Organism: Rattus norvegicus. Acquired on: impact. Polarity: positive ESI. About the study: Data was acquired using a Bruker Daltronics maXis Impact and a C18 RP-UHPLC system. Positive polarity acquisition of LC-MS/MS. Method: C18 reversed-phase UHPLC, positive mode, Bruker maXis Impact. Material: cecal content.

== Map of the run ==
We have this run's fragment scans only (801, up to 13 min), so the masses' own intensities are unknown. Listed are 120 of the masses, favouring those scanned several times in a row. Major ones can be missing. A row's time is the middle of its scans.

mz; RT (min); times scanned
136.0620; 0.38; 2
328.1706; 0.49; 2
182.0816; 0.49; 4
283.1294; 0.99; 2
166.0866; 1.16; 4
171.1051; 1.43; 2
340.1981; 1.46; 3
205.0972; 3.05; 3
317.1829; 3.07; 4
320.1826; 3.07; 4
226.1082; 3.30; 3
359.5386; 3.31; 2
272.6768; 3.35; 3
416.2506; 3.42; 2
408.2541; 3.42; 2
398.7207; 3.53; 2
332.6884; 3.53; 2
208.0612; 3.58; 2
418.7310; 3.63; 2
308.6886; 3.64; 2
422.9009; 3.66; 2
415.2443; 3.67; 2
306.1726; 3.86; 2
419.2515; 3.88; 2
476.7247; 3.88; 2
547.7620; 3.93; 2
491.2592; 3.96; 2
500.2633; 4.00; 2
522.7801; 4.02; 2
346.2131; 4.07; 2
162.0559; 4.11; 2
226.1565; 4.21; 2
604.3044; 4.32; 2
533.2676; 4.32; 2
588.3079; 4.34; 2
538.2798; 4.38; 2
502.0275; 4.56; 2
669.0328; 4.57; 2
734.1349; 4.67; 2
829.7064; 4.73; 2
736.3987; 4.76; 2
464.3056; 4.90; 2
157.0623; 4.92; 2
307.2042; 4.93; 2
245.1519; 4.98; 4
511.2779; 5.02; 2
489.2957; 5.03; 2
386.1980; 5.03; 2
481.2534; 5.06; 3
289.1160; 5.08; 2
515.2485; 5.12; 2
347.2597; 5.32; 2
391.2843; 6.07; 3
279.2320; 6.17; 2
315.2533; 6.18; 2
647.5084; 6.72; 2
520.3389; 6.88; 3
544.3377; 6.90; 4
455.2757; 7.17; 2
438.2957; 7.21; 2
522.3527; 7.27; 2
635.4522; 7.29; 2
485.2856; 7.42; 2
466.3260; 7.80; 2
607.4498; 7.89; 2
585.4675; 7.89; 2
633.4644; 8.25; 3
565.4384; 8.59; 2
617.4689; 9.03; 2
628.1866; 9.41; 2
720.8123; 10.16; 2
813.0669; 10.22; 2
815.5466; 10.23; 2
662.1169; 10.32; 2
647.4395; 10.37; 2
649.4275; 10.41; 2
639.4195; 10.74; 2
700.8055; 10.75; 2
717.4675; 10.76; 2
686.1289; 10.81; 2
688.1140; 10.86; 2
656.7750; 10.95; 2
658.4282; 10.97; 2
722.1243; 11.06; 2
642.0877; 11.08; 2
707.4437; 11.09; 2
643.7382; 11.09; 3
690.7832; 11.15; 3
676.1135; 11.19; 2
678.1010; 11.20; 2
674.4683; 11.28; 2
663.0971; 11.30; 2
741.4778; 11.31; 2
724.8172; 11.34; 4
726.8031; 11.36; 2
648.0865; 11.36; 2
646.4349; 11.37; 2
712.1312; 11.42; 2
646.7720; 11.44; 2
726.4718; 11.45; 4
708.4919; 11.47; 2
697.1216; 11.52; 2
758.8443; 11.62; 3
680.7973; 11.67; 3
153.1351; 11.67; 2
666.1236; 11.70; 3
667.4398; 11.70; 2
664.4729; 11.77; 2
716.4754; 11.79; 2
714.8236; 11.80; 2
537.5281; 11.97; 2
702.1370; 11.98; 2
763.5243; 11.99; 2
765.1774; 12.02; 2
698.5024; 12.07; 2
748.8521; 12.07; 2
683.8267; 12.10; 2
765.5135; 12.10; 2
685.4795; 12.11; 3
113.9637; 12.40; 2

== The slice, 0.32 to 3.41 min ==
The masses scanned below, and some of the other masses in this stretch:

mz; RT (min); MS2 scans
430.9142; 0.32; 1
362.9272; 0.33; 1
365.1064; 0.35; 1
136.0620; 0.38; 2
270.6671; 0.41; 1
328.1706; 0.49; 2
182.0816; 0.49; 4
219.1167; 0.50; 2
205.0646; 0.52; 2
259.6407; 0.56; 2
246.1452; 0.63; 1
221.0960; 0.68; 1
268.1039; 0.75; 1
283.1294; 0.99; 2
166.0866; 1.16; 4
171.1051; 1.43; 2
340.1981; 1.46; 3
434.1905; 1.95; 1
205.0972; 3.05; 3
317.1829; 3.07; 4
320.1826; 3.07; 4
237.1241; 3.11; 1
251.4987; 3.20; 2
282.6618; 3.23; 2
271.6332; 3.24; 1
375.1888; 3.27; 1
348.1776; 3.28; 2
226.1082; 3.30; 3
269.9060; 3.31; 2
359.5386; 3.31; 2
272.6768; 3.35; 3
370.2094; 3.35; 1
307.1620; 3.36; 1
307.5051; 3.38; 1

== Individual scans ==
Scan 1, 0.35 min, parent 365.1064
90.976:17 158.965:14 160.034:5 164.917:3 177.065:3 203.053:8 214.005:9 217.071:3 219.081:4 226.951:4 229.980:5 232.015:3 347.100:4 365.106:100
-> Best ion formula, uncertain: C12H22NaO11+. A better scan would help confirm this.

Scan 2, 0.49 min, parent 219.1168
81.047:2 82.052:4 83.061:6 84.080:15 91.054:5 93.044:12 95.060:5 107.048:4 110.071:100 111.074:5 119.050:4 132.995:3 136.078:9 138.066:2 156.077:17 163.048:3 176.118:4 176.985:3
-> Tentative formulas, best first: C9H19N2O2S+, score 0.20. By mass alone: 84.080 C5H10N+, 83.061 C4H7N2+.

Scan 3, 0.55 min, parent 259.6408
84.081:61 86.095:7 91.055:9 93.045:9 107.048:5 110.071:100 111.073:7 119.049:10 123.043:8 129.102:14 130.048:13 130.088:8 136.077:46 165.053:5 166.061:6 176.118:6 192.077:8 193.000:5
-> No annotation.

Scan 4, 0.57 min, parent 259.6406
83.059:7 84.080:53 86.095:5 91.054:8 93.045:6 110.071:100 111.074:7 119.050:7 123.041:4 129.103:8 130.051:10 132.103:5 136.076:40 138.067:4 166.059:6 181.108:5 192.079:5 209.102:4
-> Unassigned.

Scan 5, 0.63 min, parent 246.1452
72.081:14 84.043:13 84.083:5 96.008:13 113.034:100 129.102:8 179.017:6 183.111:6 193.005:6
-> Best ion formula, uncertain: C10H20N3O4+. A better scan would help confirm this. Estimated probability 0.73.
Peak formulas, by exact mass:
  183.111 = C9H15N2O2+ (loss of CH5NO2)
  129.102 = C6H13N2O+
  113.034 = C4H5N2O2+
  96.008 = C4H2NO2+
  84.043 = C4H6NO+
  72.081 = C4H10N+

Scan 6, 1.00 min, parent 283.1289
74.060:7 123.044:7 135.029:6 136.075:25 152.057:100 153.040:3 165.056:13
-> Ion C13H19N2O5+, likely [M+H]+ of C13H18N2O5; structure open. Estimated probability 0.82. Likely class: Carboxylic acids and derivatives. A better scan would help confirm this.
Chance of each structure for C13H18N2O5 [M+H]+:
  Thr-Tyr, CC(O)C(N)C(=O)NC(Cc1ccc(O)cc1)C(=O)O: 47%
  other: 53%
Peak formulas, by exact mass:
  165.056 = C9H9O3+
  136.075 = C8H10NO+
  135.029 = C4H7O5+
  123.044 = C7H7O2+
  74.060 = C3H8NO+

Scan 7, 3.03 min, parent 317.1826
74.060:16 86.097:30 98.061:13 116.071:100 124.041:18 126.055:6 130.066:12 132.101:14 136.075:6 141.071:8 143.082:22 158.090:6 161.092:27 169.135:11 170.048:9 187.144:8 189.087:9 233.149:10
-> Ion C13H25N4O5+, likely [M+H]+ of C13H24N4O5; structure open. A better scan would help confirm this. Estimated probability 0.90.
Peak formulas, by exact mass:
  233.149 = C10H21N2O4+ (loss of C3H4N2O)
  189.087 = C7H13N2O4+
  187.144 = C9H19N2O2+
  169.135 = C9H17N2O+
  161.092 = C6H13N2O3+
  143.082 = C6H11N2O2+
  141.071 = C11H9+
  136.075 = C8H10NO+
  132.101 = C6H14NO2+
  130.066 = C9H8N+
  126.055 = C6H8NO2+
  124.041 = C6H6NO2+
  116.071 = C5H10NO2+
  98.061 = C5H8NO+
  86.097 = C5H12N+
  74.060 = C3H8NO+

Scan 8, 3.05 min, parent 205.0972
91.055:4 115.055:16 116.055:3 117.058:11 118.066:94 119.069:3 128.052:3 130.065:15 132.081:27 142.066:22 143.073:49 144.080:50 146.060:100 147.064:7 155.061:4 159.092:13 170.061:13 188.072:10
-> Tryptophan, C11H12N2O2, [M+H]+, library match (level 2). SMILES NC(Cc1c[nH]c2ccccc12)C(=O)O. (Organoheterocyclic compounds / Indoles and derivatives).
Peak formulas, by exact mass:
  188.072 = C11H10NO2+ (loss of NH3)
  170.061 = C11H8NO+ (loss of H2O + NH3)
  159.092 = C10H11N2+ tryptophan immonium
  146.060 = C9H8NO+ (loss of C2H5NO)
  144.080 = C10H10N+ (loss of CH3NO2)
  142.066 = C10H8N+ (loss of CH5NO2)
  132.081 = C9H10N+ (piece *Cc1c[nH]c2ccccc12)
  130.065 = C9H8N+ indolylmethyl (quinolinium)
  118.066 = C8H8N+ (piece *c1c[nH]c2ccccc12)
  115.055 = C9H7+ (loss of C2H6N2O2)
  91.055 = C7H7+

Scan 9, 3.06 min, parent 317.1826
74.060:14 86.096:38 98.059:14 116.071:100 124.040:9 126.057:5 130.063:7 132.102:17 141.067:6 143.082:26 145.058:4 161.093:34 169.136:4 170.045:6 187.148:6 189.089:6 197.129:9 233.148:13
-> Ion C13H25N4O5+, likely [M+H]+ of C13H24N4O5; structure open. A better scan would help confirm this. Estimated probability 0.89.
Peak formulas, by exact mass:
  233.148 = C10H21N2O4+ (loss of C3H4N2O)
  197.129 = C10H17N2O2+
  170.045 = C7H8NO4+
  161.093 = C6H13N2O3+
  143.082 = C6H11N2O2+
  141.067 = C6H9N2O2+
  132.102 = C6H14NO2+
  124.040 = C6H6NO2+
  116.071 = C5H10NO2+
  98.059 = C5H8NO+
  86.096 = C5H12N+
  74.060 = C3H8NO+

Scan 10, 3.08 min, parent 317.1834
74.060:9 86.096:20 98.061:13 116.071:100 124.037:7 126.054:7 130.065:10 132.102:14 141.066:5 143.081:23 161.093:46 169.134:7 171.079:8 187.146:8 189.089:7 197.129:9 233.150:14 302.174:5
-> Ion C13H25N4O5+, likely [M+H]+ of C13H24N4O5; structure open. A better scan would help confirm this. Estimated probability 0.79.
Peak formulas, by exact mass:
  233.150 = C10H21N2O4+ (loss of C3H4N2O)
  197.129 = C10H17N2O2+
  187.146 = C9H19N2O2+
  169.134 = C9H17N2O+
  161.093 = C6H13N2O3+
  143.081 = C6H11N2O2+
  141.066 = C6H9N2O2+
  132.102 = C6H14NO2+
  130.065 = C9H8N+
  126.054 = C6H8NO2+
  116.071 = C5H10NO2+
  98.061 = C5H8NO+
  86.096 = C5H12N+
  74.060 = C3H8NO+

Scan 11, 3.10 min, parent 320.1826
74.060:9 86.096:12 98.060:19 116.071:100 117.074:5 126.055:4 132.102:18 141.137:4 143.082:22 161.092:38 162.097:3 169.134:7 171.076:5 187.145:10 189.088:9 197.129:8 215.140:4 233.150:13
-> Ion C13H26N3O6+, likely [M+H]+ of C13H25N3O6; structure open. Estimated probability 1.00. Likely class: Carboxylic acids and derivatives.
Chance of each structure for C13H25N3O6 [M+H]+:
  Ser-Thr-Ile, CCC(C)C(NC(=O)C(NC(=O)C(N)CO)C(C)O)C(=O)O: 11%
  Ser-Thr-Leu, CC(C)CC(NC(=O)C(NC(=O)C(N)CO)C(C)O)C(=O)O: 10%
  other: 79%
Peak formulas, by exact mass:
  233.150 = C10H21N2O4+ (loss of C3H5NO2)
  215.140 = C10H19N2O3+
  197.129 = C10H17N2O2+
  189.088 = C7H13N2O4+
  187.145 = C9H19N2O2+
  171.076 = C7H11N2O3+
  169.134 = C9H17N2O+
  161.092 = C6H13N2O3+
  143.082 = C6H11N2O2+
  132.102 = C6H14NO2+
  126.055 = C6H8NO2+
  116.071 = C5H10NO2+
  98.060 = C5H8NO+
  86.096 = C5H12N+
  74.060 = C3H8NO+

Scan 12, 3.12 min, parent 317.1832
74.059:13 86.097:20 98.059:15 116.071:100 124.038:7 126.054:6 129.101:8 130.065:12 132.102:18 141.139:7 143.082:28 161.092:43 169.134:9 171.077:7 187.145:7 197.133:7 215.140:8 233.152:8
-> Tentative formulas, best first: C18H25N2O3+, score 0.11. By mass alone: 141.139 C8H17N2+, 116.071 C5H10NO2+, 86.097 C5H12N+, 74.059 C3H8NO+.

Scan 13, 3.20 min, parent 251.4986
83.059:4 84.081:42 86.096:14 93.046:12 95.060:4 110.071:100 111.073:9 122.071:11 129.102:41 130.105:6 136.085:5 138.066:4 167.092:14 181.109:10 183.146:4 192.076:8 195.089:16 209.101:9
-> Unknown.

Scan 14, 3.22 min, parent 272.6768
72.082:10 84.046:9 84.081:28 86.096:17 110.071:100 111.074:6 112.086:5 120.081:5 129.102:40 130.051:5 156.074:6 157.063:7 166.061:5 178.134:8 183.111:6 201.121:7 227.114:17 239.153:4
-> By mass alone: 72.082 C4H10N+.

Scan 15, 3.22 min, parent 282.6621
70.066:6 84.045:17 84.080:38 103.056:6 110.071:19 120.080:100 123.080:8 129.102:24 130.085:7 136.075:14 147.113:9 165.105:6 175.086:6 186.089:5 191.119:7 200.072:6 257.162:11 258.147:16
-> By mass alone: 70.066 C4H8N+.

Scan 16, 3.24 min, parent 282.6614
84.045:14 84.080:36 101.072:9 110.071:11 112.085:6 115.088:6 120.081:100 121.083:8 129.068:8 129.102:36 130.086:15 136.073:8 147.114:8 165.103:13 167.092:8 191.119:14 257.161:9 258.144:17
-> No confident match or formula.

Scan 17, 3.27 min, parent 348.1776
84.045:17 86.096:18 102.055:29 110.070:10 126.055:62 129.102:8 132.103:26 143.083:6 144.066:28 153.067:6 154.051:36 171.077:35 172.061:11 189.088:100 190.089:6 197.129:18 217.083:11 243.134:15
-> Ion C14H26N3O7+, likely [M+H]+ of C14H25N3O7; structure open. Estimated probability 0.98.
Chance of each structure for C14H25N3O7 [M+H]+:
  Ser-Glu-Leu, CC(C)CC(NC(=O)C(CCC(=O)O)NC(=O)C(N)CO)C(=O)O: 12%
  Ser-Glu-Ile, CCC(C)C(NC(=O)C(CCC(=O)O)NC(=O)C(N)CO)C(=O)O: 10%
  other: 78%
Peak formulas, by exact mass:
  243.134 = C11H19N2O4+
  217.083 = C8H13N2O5+
  197.129 = C10H17N2O2+
  189.088 = C7H13N2O4+
  172.061 = C7H10NO4+
  171.077 = C7H11N2O3+
  154.051 = C7H8NO3+
  153.067 = C7H9N2O2+
  144.066 = C6H10NO3+
  143.083 = C6H11N2O2+
  132.103 = C6H14NO2+
  129.102 = C6H13N2O+
  126.055 = C6H8NO2+
  110.070 = C5H8N3+
  102.055 = C4H8NO2+
  86.096 = C5H12N+
  84.045 = C4H6NO+

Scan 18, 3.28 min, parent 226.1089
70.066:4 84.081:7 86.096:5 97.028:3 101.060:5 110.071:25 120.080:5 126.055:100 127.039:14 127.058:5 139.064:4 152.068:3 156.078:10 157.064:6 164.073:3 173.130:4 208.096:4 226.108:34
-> Best ion formula, uncertain: C11H16NO4+. Estimated probability 0.65.
Peak formulas, by exact mass:
  226.108 = precursor
  127.039 = C6H7O3+ (loss of C5H9NO)
  126.055 = C6H8NO2+
  120.080 = C8H10N+
  101.060 = C5H9O2+
  86.096 = C5H12N+
  84.081 = C5H10N+

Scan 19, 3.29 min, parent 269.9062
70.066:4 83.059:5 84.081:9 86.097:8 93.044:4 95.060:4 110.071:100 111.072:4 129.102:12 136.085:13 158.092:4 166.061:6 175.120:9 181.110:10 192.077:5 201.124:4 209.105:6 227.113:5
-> Not annotated.

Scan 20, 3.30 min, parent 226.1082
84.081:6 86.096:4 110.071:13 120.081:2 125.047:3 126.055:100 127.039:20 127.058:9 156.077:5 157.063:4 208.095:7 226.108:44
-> Ion C11H16NO4+, likely [M+H]+ of C11H15NO4; structure open. Estimated probability 0.93.
Chance of each structure for C11H15NO4 [M+H]+:
  5-(3-hydroxy-2-methyl-4-oxo-1-pyridinyl)pentanoic acid, Cc1c(O)c(=O)ccn1CCCCC(=O)O: 22%
  other: 78%
Peak formulas, by exact mass:
  226.108 = precursor
  208.095 = C11H14NO3+ (loss of H2O)
  127.039 = C6H7O3+ (loss of C5H9NO)
  126.055 = C6H8NO2+
  84.081 = C5H10N+

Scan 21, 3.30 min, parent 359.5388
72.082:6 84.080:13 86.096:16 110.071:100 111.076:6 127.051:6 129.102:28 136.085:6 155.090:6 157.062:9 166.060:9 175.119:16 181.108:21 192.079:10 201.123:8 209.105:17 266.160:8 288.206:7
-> By mass alone: 86.096 C5H12N+, 84.080 C5H10N+, 72.082 C4H10N+.

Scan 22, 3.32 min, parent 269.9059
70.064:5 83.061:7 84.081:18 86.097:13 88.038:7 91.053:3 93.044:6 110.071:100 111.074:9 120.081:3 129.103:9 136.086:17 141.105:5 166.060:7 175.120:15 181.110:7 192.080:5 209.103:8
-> Unassigned.

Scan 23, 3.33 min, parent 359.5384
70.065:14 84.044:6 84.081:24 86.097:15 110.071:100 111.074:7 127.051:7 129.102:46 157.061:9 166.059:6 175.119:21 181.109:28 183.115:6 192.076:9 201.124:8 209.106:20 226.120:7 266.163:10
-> By mass alone: 86.097 C5H12N+, 84.081 C5H10N+, 70.065 C4H8N+.

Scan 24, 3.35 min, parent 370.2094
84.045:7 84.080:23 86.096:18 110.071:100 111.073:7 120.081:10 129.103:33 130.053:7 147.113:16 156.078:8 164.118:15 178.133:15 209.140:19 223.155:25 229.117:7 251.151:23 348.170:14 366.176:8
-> Tentatively CC(C)CC(NC(=O)C(NC(=O)C(N)Cc1cnc[nH]1)C(C)O)C(=O)O or a related isomer (C16H27N5O5, [M+H]+). Estimated probability 0.50.
Peak formulas, by exact mass:
  251.151 = C12H19N4O2+
  229.117 = C10H17N2O4+
  178.133 = C10H16N3+
  164.118 = C9H14N3+
  147.113 = C6H15N2O2+
  129.103 = C6H13N2O+
  120.081 = C8H10N+
  110.071 = C5H8N3+
  86.096 = C5H12N+
  84.080 = C5H10N+
  84.045 = C4H6NO+

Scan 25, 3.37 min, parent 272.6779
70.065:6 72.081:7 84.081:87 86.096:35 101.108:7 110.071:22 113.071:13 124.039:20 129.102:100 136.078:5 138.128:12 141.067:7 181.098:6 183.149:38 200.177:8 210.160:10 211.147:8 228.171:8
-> By mass alone: 72.081 C4H10N+, 70.065 C4H8N+.

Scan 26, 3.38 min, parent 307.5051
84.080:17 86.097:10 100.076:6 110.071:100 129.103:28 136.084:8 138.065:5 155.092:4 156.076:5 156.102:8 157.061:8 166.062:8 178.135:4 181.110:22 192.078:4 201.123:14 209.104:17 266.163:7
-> By mass alone: 86.097 C5H12N+, 84.080 C5H10N+.

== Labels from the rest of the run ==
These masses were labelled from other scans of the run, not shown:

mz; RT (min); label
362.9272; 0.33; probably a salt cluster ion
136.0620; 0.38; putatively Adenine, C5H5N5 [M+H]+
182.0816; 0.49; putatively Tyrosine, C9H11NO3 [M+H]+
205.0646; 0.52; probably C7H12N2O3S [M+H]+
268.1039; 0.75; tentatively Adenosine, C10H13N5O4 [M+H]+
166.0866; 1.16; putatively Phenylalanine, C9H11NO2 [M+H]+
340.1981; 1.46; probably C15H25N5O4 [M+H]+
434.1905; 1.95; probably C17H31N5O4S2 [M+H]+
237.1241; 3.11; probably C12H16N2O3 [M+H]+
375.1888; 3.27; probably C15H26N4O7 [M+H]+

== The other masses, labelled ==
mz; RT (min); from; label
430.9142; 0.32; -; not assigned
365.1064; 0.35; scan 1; tentatively C12H22NaO11+
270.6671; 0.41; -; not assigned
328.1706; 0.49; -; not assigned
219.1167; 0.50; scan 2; not assigned
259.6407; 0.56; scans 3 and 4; not assigned
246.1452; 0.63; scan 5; tentatively C10H20N3O4+
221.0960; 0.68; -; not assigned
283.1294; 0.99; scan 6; probably C13H18N2O5 [M+H]+
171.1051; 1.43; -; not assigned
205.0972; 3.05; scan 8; putatively Tryptophan, C11H12N2O2 [M+H]+
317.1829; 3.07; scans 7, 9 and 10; probably C13H24N4O5 [M+H]+
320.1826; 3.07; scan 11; probably C13H25N3O6 [M+H]+
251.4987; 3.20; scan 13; not assigned
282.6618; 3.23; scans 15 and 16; not assigned
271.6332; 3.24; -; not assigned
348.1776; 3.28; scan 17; probably C14H25N3O7 [M+H]+
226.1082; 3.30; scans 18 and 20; probably C11H15NO4 [M+H]+
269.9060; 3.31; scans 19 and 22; not assigned
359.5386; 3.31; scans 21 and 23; not assigned
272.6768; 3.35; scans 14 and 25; not assigned
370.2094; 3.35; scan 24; tentatively CC(C)CC(NC(=O)C(NC(=O)C(N)Cc1cnc[nH]1)C(C)O)C(=O)O or an isomer, C16H27N5O5 [M+H]+
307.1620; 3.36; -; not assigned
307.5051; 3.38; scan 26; not assigned